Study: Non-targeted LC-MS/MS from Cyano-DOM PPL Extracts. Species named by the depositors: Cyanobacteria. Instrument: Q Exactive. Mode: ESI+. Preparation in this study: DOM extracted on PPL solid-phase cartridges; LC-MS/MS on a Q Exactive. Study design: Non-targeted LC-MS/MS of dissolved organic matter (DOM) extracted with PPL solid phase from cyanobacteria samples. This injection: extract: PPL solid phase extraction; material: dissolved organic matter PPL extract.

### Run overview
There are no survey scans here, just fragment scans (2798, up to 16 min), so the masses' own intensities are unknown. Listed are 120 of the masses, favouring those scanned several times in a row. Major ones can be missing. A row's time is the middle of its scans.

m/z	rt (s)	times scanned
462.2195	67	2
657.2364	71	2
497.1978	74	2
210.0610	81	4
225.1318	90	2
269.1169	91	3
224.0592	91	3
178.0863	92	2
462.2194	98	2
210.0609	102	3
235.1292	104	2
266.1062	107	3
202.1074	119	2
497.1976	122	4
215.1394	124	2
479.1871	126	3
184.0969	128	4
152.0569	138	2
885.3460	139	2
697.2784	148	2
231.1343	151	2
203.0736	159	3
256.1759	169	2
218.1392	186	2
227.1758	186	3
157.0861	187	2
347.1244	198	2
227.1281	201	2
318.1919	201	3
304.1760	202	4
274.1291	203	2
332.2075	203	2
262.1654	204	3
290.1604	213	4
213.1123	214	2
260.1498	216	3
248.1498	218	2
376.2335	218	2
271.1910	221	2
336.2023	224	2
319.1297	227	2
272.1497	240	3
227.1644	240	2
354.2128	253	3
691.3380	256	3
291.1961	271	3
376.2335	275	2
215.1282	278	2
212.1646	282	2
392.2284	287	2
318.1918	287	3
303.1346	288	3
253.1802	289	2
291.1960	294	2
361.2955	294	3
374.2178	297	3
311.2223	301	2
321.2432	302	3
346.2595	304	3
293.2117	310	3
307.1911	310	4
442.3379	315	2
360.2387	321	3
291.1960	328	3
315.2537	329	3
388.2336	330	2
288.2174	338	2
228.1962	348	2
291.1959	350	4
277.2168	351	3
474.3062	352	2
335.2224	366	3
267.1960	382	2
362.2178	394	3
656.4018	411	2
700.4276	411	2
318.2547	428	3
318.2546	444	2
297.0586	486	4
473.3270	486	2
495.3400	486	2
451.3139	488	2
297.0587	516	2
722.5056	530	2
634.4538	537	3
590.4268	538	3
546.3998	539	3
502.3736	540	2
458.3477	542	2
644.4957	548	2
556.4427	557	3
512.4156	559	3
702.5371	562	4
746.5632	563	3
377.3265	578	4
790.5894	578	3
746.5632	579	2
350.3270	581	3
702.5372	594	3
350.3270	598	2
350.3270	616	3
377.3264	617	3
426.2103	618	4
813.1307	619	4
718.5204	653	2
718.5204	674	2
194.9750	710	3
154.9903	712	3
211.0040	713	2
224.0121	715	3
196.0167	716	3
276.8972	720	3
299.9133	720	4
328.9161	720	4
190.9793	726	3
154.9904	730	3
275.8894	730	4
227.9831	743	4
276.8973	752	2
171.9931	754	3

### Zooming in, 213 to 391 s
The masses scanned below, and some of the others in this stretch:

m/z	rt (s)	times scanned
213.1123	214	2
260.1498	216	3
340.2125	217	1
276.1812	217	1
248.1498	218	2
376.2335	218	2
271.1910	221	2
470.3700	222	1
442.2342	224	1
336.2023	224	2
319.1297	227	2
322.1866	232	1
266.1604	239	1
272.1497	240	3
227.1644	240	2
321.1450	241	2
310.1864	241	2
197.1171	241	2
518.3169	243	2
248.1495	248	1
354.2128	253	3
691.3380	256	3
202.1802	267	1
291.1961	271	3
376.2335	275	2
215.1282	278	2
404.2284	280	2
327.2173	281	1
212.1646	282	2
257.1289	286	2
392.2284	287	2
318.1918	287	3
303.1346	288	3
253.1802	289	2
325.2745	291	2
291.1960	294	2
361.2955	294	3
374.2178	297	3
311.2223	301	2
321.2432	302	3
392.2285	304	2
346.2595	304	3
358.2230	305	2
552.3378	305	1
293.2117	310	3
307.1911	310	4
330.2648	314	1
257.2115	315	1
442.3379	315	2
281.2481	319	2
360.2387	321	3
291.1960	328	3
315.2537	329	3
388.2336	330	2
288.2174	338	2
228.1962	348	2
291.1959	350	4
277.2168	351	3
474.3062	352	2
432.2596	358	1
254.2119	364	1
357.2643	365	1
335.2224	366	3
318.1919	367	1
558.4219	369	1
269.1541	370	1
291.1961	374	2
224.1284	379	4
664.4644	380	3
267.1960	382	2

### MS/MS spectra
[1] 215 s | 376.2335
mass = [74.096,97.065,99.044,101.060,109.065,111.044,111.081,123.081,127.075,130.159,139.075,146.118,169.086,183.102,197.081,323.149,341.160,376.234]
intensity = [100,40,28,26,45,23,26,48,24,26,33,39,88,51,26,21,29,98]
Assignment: Ion formula probably C18H34NO7+. Confidence 0.76.
Assigned peaks:
  97.065: C6H9O+
  99.044: C5H7O2+
  101.060: C5H9O2+
  109.065: C7H9O+
  111.044: C6H7O2+
  111.081: C7H11O+
  123.081: C8H11O+
  127.075: C7H11O2+
  139.075: C8H11O2+
  169.086: C9H13O3+
  183.102: C10H15O3+
  197.081: C10H13O4+
  376.234: C18H34NO7+ precursor

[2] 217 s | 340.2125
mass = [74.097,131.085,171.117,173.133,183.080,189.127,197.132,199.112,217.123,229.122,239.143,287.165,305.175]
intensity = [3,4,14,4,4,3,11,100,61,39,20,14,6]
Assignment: Ion formula probably C18H30NO5+. Some main peaks are unassigned, so the spectrum may be mixed.

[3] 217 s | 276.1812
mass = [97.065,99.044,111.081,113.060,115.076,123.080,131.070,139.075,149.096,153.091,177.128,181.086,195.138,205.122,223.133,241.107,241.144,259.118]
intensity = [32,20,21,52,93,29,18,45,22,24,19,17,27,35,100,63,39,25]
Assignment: C13H26NO5+; most likely C13H22O5 as [M+NH4]+. No structure assigned. Confidence 0.87.
Assigned peaks:
  97.065: C6H9O+
  99.044: C5H7O2+
  111.081: C7H11O+
  113.060: C6H9O2+
  115.076: C6H11O2+
  123.080: C8H11O+
  131.070: C6H11O3+
  139.075: C8H11O2+
  149.096: C10H13O+
  177.128: C12H17O+
  181.086: C10H13O3+
  195.138: C12H19O2+
  205.122: C13H17O2+
  223.133: C13H19O3+
  241.144: C13H21O4+

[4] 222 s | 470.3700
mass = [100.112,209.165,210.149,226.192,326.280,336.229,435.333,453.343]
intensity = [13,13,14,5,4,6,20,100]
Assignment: Tentatively O=C1CCCCC(=O)NCCCCCCNC(=O)CCCCC(=O)NCCCCCCN1 (C24H44N4O4, [M+NH4]+). Confidence 0.68. Likely class: Lactams.
Assigned peaks:
  100.112: C6H14N+
  209.165: C12H21N2O+
  210.149: C12H20NO2+
  226.192: C12H24N3O+
  326.280: C18H36N3O2+
  435.333: C24H43N4O3+
  453.343: C24H45N4O4+
Ranked candidates for C24H44N4O4 [M+NH4]+:
  O=C1CCCCC(=O)NCCCCCCNC(=O)CCCCC(=O)NCCCCCCN1 (0.68)
  other (0.32)

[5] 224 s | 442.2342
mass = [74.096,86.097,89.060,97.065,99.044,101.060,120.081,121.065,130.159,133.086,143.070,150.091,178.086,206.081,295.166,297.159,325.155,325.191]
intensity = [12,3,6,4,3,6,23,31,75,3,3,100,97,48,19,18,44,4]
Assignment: C24H32N3O5+; most likely C24H31N3O5 as [M+H]+. No structure assigned. Confidence 0.97.
Assigned peaks:
  74.096: C4H12N+
  101.060: C5H9O2+
  120.081: C8H10N+
  121.065: C8H9O+
  130.159: C8H20N+
  150.091: C9H12NO+
  178.086: C10H12NO2+
  206.081: C11H12NO3+
  295.166: C15H23N2O4+
  297.159: C18H21N2O2+
  325.155: C19H21N2O3+

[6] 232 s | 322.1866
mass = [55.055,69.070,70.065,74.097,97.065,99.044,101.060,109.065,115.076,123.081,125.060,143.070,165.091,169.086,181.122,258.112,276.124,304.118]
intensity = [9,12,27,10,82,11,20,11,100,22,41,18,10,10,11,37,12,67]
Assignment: Composition C14H28NO7+; not identified further. Confidence 0.97.
Assigned peaks:
  55.055: C4H7+
  69.070: C5H9+
  97.065: C6H9O+
  99.044: C5H7O2+
  101.060: C5H9O2+
  109.065: C7H9O+
  115.076: C6H11O2+
  123.081: C8H11O+
  125.060: C7H9O2+
  143.070: C7H11O3+
  165.091: C10H13O2+
  169.086: C9H13O3+
  181.122: C11H17O2+

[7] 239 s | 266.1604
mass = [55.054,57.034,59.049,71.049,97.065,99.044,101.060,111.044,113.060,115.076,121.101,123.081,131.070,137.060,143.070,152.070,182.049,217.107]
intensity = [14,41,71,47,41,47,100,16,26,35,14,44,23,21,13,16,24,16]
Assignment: C11H24NO6+; most likely C11H20O6 as [M+NH4]+. No structure assigned. Confidence 0.76.
Assigned peaks:
  55.054: C4H7+
  57.034: C3H5O+
  59.049: C3H7O+
  71.049: C4H7O+
  97.065: C6H9O+
  99.044: C5H7O2+
  101.060: C5H9O2+
  111.044: C6H7O2+
  113.060: C6H9O2+
  115.076: C6H11O2+
  121.101: C9H13+
  123.081: C8H11O+
  131.070: C6H11O3+
  137.060: C8H9O2+
  143.070: C7H11O3+
  152.070: C8H10NO2+
  217.107: C10H17O5+

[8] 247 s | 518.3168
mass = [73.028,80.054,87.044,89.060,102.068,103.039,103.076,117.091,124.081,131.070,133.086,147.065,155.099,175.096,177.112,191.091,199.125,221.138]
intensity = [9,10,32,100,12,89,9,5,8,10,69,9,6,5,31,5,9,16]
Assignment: C22H48NO12+; most likely C22H44O12 as [M+NH4]+. No structure assigned. Confidence 0.91. Likely class: Carboxylic acids and derivatives.
Assigned peaks:
  73.028: C3H5O2+
  87.044: C4H7O2+
  89.060: C4H9O2+
  103.039: C4H7O3+
  103.076: C5H11O2+
  117.091: C6H13O2+
  131.070: C6H11O3+
  133.086: C6H13O3+
  147.065: C6H11O4+
  175.096: C8H15O4+
  177.112: C8H17O4+
  191.091: C8H15O5+
  221.138: C10H21O5+
Ranked candidates for C22H44O12 [M+NH4]+:
  CCOC(=O)COCCOCCOCCOCCOCCOCCOCCOCCOCCO (in silico) (0.20)
  COC(=O)CCOCCOCCOCCOCCOCCOCCOCCOCCOCCO (0.03)
  other (0.77)

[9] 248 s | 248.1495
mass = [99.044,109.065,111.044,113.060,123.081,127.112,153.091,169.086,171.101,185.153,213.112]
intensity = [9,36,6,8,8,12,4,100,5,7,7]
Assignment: Composition C11H22NO5+; not identified further. Confidence 1.00.
Assigned peaks:
  99.044: C5H7O2+
  109.065: C7H9O+
  111.044: C6H7O2+
  113.060: C6H9O2+
  123.081: C8H11O+
  127.112: C8H15O+
  153.091: C9H13O2+
  169.086: C9H13O3+
  171.101: C9H15O3+
  213.112: C11H17O4+

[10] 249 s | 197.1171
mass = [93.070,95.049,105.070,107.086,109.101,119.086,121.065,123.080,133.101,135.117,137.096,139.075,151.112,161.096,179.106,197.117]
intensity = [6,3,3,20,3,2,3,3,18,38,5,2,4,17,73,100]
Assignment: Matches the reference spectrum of Loliolide. Formula C11H16O3, ion [M+H]+, structure C1(C)(C)CC(O)CC2(C)OC(=O)C=C12.
Assigned peaks:
  93.070: C7H9+
  95.049: C6H7O+
  105.070: C8H9+
  107.086: C8H11+
  109.101: C8H13+
  119.086: C9H11+
  121.065: C8H9O+
  123.080: C8H11O+
  133.101: C10H13+
  135.117: C10H15+
  137.096: C9H13O+
  151.112: C10H15O+
  161.096: C11H13O+
  179.106: C11H15O2+
  197.117: C11H17O3+ precursor

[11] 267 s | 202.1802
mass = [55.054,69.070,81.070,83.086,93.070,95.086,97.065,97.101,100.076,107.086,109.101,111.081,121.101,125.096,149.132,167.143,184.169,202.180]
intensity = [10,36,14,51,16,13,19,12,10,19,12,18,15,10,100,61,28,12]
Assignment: Composition C11H24NO2+; not identified further. Confidence 1.00.
Assigned peaks:
  55.054: C4H7+
  69.070: C5H9+
  81.070: C6H9+
  83.086: C6H11+
  93.070: C7H9+
  95.086: C7H11+
  97.065: C6H9O+
  97.101: C7H13+
  100.076: C5H10NO+
  107.086: C8H11+
  109.101: C8H13+
  111.081: C7H11O+
  121.101: C9H13+
  125.096: C8H13O+
  149.132: C11H17+
  167.143: C11H19O+
  184.169: C11H22NO+
  202.180: C11H24NO2+ precursor

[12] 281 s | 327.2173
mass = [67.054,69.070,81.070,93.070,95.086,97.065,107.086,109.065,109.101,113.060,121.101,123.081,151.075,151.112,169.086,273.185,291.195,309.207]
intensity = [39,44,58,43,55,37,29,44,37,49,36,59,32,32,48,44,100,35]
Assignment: Composition C18H31O5+; not identified further. Confidence 1.00.
Assigned peaks:
  67.054: C5H7+
  69.070: C5H9+
  81.070: C6H9+
  93.070: C7H9+
  95.086: C7H11+
  97.065: C6H9O+
  107.086: C8H11+
  109.065: C7H9O+
  109.101: C8H13+
  113.060: C6H9O2+
  121.101: C9H13+
  123.081: C8H11O+
  151.075: C9H11O2+
  151.112: C10H15O+
  169.086: C9H13O3+
  273.185: C18H25O2+
  291.195: C18H27O3+
  309.207: C18H29O4+

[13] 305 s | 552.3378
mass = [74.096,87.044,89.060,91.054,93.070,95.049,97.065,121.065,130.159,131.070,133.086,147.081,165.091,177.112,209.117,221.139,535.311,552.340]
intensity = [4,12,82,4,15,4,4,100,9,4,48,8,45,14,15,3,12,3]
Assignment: Composition C26H50NO11+; not identified further. Confidence 1.00. Likely class: Phenol ethers.
Assigned peaks:
  87.044: C4H7O2+
  89.060: C4H9O2+
  91.054: C7H7+
  93.070: C7H9+
  121.065: C8H9O+
  133.086: C6H13O3+
  147.081: C10H11O+
  165.091: C10H13O2+
  177.112: C8H17O4+
  209.117: C12H17O3+
  535.311: C26H47O11+
  552.340: C26H50NO11+ precursor

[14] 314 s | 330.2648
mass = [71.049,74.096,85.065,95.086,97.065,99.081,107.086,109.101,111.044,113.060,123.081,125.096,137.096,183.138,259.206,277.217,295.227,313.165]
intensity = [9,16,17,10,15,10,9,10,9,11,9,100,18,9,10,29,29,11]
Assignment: C18H36NO4+; most likely C18H32O4 as [M+NH4]+. No structure assigned. Confidence 0.90.
Assigned peaks:
  71.049: C4H7O+
  85.065: C5H9O+
  95.086: C7H11+
  97.065: C6H9O+
  99.081: C6H11O+
  107.086: C8H11+
  109.101: C8H13+
  111.044: C6H7O2+
  113.060: C6H9O2+
  123.081: C8H11O+
  125.096: C8H13O+
  137.096: C9H13O+
  183.138: C11H19O2+
  259.206: C18H27O+
  277.217: C18H29O2+
  295.227: C18H31O3+

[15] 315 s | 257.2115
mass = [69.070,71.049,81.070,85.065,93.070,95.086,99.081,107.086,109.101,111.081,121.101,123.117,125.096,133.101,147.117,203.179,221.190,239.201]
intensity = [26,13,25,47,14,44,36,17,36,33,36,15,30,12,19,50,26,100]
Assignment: Composition C15H29O3+; not identified further. Confidence 0.99.
Assigned peaks:
  69.070: C5H9+
  71.049: C4H7O+
  81.070: C6H9+
  85.065: C5H9O+
  93.070: C7H9+
  95.086: C7H11+
  99.081: C6H11O+
  107.086: C8H11+
  109.101: C8H13+
  111.081: C7H11O+
  121.101: C9H13+
  123.117: C9H15+
  125.096: C8H13O+
  133.101: C10H13+
  203.179: C15H23+
  221.190: C15H25O+
  239.201: C15H27O2+

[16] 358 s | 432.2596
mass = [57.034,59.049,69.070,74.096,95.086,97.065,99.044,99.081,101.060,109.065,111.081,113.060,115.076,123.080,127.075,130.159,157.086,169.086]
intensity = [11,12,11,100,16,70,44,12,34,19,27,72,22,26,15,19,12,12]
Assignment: Ion formula probably C21H38NO8+. Confidence 0.89.
Assigned peaks:
  57.034: C3H5O+
  59.049: C3H7O+
  69.070: C5H9+
  95.086: C7H11+
  97.065: C6H9O+
  99.044: C5H7O2+
  99.081: C6H11O+
  101.060: C5H9O2+
  109.065: C7H9O+
  111.081: C7H11O+
  113.060: C6H9O2+
  115.076: C6H11O2+
  123.080: C8H11O+
  127.075: C7H11O2+
  157.086: C8H13O3+
  169.086: C9H13O3+

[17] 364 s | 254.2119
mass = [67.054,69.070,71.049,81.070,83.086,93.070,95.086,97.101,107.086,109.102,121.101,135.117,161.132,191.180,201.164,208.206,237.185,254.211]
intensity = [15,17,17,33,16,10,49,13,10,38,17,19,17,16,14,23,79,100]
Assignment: Composition C15H28NO2+; not identified further. Confidence 1.00.
Assigned peaks:
  67.054: C5H7+
  69.070: C5H9+
  71.049: C4H7O+
  81.070: C6H9+
  83.086: C6H11+
  93.070: C7H9+
  95.086: C7H11+
  97.101: C7H13+
  107.086: C8H11+
  109.102: C8H13+
  121.101: C9H13+
  135.117: C10H15+
  161.132: C12H17+
  191.180: C14H23+
  201.164: C15H21+
  208.206: C14H26N+
  237.185: C15H25O2+
  254.211: C15H28NO2+ precursor

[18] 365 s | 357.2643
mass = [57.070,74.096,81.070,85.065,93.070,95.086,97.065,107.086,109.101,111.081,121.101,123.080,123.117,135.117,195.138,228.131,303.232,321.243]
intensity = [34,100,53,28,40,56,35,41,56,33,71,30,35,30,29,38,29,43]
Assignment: C20H37O5+; most likely C20H36O5 as [M+H]+. No structure assigned. Confidence 0.98.
Assigned peaks:
  57.070: C4H9+
  81.070: C6H9+
  85.065: C5H9O+
  93.070: C7H9+
  95.086: C7H11+
  97.065: C6H9O+
  107.086: C8H11+
  109.101: C8H13+
  111.081: C7H11O+
  121.101: C9H13+
  123.080: C8H11O+
  123.117: C9H15+
  135.117: C10H15+
  195.138: C12H19O2+
  303.232: C20H31O2+
  321.243: C20H33O3+
Ranked candidates for C20H36O5 [M+H]+:
  CCC1OC(=O)C(C)C(O)C(C)C(O)C(C)CC(C)C(=O)CCC1C (0.08)
  CCC1OC(=O)C(C)C(O)C(C)C(O)C(C)CCC(=O)C(C)CC1C (0.05)
  other (0.87)

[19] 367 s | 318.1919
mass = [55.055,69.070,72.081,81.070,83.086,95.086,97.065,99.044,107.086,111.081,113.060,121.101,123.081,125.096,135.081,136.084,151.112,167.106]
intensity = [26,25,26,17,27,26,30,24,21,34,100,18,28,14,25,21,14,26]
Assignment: Composition C15H28NO6+; not identified further. A better scan would help confirm this. Confidence 0.90.
Assigned peaks:
  55.055: C4H7+
  69.070: C5H9+
  81.070: C6H9+
  83.086: C6H11+
  95.086: C7H11+
  97.065: C6H9O+
  99.044: C5H7O2+
  107.086: C8H11+
  111.081: C7H11O+
  113.060: C6H9O2+
  121.101: C9H13+
  123.081: C8H11O+
  125.096: C8H13O+
  135.081: C9H11O+
  151.112: C10H15O+
  167.106: C10H15O2+

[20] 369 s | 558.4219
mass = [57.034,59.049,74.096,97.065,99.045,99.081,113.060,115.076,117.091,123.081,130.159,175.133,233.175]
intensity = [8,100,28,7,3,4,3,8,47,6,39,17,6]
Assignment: Composition C27H60NO10+; not identified further. Confidence 0.96. Likely class: Organooxygen compounds.
Assigned peaks:
  57.034: C3H5O+
  59.049: C3H7O+
  97.065: C6H9O+
  115.076: C6H11O2+
  117.091: C6H13O2+
  123.081: C8H11O+
  175.133: C9H19O3+
  233.175: C12H25O4+

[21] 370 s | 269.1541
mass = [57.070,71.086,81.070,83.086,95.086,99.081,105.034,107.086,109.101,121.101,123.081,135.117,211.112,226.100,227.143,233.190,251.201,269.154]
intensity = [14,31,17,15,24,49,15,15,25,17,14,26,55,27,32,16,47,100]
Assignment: Composition C18H21O2+; not identified further. Confidence 0.95.
Assigned peaks:
  57.070: C4H9+
  71.086: C5H11+
  81.070: C6H9+
  83.086: C6H11+
  95.086: C7H11+
  99.081: C6H11O+
  105.034: C7H5O+
  107.086: C8H11+
  109.101: C8H13+
  121.101: C9H13+
  123.081: C8H11O+
  135.117: C10H15+
  211.112: C15H15O+
  226.100: C15H14O2+•
  227.143: C16H19O+
  269.154: C18H21O2+ precursor

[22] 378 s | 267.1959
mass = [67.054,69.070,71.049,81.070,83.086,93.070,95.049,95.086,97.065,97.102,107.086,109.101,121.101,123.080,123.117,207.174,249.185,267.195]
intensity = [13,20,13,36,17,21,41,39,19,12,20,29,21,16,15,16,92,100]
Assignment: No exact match. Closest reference: FA 18:2;O ([M+H]+ 297.2424), shifted by -30.0470 (-C2H6). Ion C16H27O3+, neutral C16H26O3. The scaffold is a hypothesis.
Assigned peaks:
  67.054: C5H7+
  69.070: C5H9+
  71.049: C4H7O+
  81.070: C6H9+
  83.086: C6H11+
  93.070: C7H9+
  95.049: C6H7O+
  95.086: C7H11+
  97.065: C6H9O+
  97.102: C7H13+
  107.086: C8H11+
  109.101: C8H13+
  121.101: C9H13+
  123.080: C8H11O+
  123.117: C9H15+
  249.185: C16H25O2+
  267.195: C16H27O3+ precursor

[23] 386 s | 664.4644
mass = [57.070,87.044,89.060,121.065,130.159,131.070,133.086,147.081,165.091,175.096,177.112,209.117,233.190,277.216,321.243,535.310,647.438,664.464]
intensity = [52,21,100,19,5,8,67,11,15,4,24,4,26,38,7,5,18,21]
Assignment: Composition C34H66NO11+; not identified further. Confidence 1.00. Likely class: Benzene and substituted derivatives.
Assigned peaks:
  57.070: C4H9+
  87.044: C4H7O2+
  89.060: C4H9O2+
  121.065: C8H9O+
  131.070: C6H11O3+
  133.086: C6H13O3+
  147.081: C10H11O+
  165.091: C10H13O2+
  175.096: C8H15O4+
  177.112: C8H17O4+
  209.117: C12H17O3+
  233.190: C16H25O+
  277.216: C18H29O2+
  321.243: C20H33O3+
  535.310: C26H47O11+
  647.438: C34H63O11+
  664.464: C34H66NO11+ precursor

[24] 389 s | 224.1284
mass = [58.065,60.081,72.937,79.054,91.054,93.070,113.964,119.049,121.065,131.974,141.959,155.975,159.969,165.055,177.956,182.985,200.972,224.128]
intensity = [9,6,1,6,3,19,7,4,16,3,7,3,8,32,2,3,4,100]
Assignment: Composition C12H18NO3+; not identified further. Confidence 1.00.
Assigned peaks:
  58.065: C3H8N+
  60.081: C3H10N+
  79.054: C6H7+
  91.054: C7H7+
  93.070: C7H9+
  119.049: C8H7O+
  121.065: C8H9O+
  165.055: C9H9O3+
  224.128: C12H18NO3+ precursor

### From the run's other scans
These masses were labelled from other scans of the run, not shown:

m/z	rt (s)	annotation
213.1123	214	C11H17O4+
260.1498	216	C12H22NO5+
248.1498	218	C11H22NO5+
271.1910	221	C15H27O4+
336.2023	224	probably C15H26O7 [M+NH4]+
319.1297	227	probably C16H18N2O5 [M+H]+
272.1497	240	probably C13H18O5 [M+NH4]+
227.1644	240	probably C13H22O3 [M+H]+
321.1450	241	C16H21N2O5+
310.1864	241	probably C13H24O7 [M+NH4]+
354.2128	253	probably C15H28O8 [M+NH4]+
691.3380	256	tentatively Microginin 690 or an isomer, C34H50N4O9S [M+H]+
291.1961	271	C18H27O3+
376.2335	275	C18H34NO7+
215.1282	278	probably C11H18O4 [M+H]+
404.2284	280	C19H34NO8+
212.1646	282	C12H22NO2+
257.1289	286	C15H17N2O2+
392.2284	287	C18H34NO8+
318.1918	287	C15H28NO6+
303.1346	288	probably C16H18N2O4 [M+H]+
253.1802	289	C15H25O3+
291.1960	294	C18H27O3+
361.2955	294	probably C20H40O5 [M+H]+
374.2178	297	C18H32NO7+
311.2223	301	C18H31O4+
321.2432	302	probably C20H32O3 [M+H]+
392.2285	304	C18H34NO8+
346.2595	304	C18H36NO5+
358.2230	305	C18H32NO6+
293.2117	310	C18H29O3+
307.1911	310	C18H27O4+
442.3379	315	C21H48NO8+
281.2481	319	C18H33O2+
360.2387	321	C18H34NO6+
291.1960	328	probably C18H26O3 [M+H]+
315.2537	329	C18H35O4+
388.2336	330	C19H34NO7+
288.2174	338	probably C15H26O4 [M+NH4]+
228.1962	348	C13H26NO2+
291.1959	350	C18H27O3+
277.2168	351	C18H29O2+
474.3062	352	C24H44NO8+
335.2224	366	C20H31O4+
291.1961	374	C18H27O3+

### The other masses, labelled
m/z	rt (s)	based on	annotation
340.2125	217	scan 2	tentatively C18H30NO5+ (the spectrum may be mixed)
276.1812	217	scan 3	probably C13H22O5 [M+NH4]+
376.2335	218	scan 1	tentatively C18H34NO7+
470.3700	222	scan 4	tentatively O=C1CCCCC(=O)NCCCCCCNC(=O)CCCCC(=O)NCCCCCCN1, C24H44N4O4 [M+NH4]+, usually a lab contaminant
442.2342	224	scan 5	probably C24H31N3O5 [M+H]+
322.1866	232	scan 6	C14H28NO7+
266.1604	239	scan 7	probably C11H20O6 [M+NH4]+
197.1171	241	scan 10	putatively Loliolide, C11H16O3 [M+H]+
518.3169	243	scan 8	probably C22H44O12 [M+NH4]+, in a PEG-type series, so probably a contaminant
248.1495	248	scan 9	C11H22NO5+
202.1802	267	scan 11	C11H24NO2+
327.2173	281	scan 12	C18H31O5+
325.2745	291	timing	probably [M+H-2H2O]+ of the molecule that gives 361.2955 (C20H40O5)
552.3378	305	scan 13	C26H50NO11+
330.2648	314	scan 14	probably C18H32O4 [M+NH4]+
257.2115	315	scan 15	C15H29O3+
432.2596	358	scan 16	tentatively C21H38NO8+
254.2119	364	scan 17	C15H28NO2+
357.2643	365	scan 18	probably C20H36O5 [M+H]+
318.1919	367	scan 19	probably C15H28NO6+
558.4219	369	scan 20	C27H60NO10+
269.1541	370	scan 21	C18H21O2+
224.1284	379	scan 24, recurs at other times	C12H18NO3+ (perhaps background, or a peak's tail)
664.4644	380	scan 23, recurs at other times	C34H66NO11+ (perhaps background, or a peak's tail)
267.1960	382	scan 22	probably C16H26O3 [M+H]+

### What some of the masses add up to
- At 294 s, 2 masses probably come from one molecule, C20H40O5: 361.2955 [M+H]+ and 325.2745 [M+H-2H2O]+.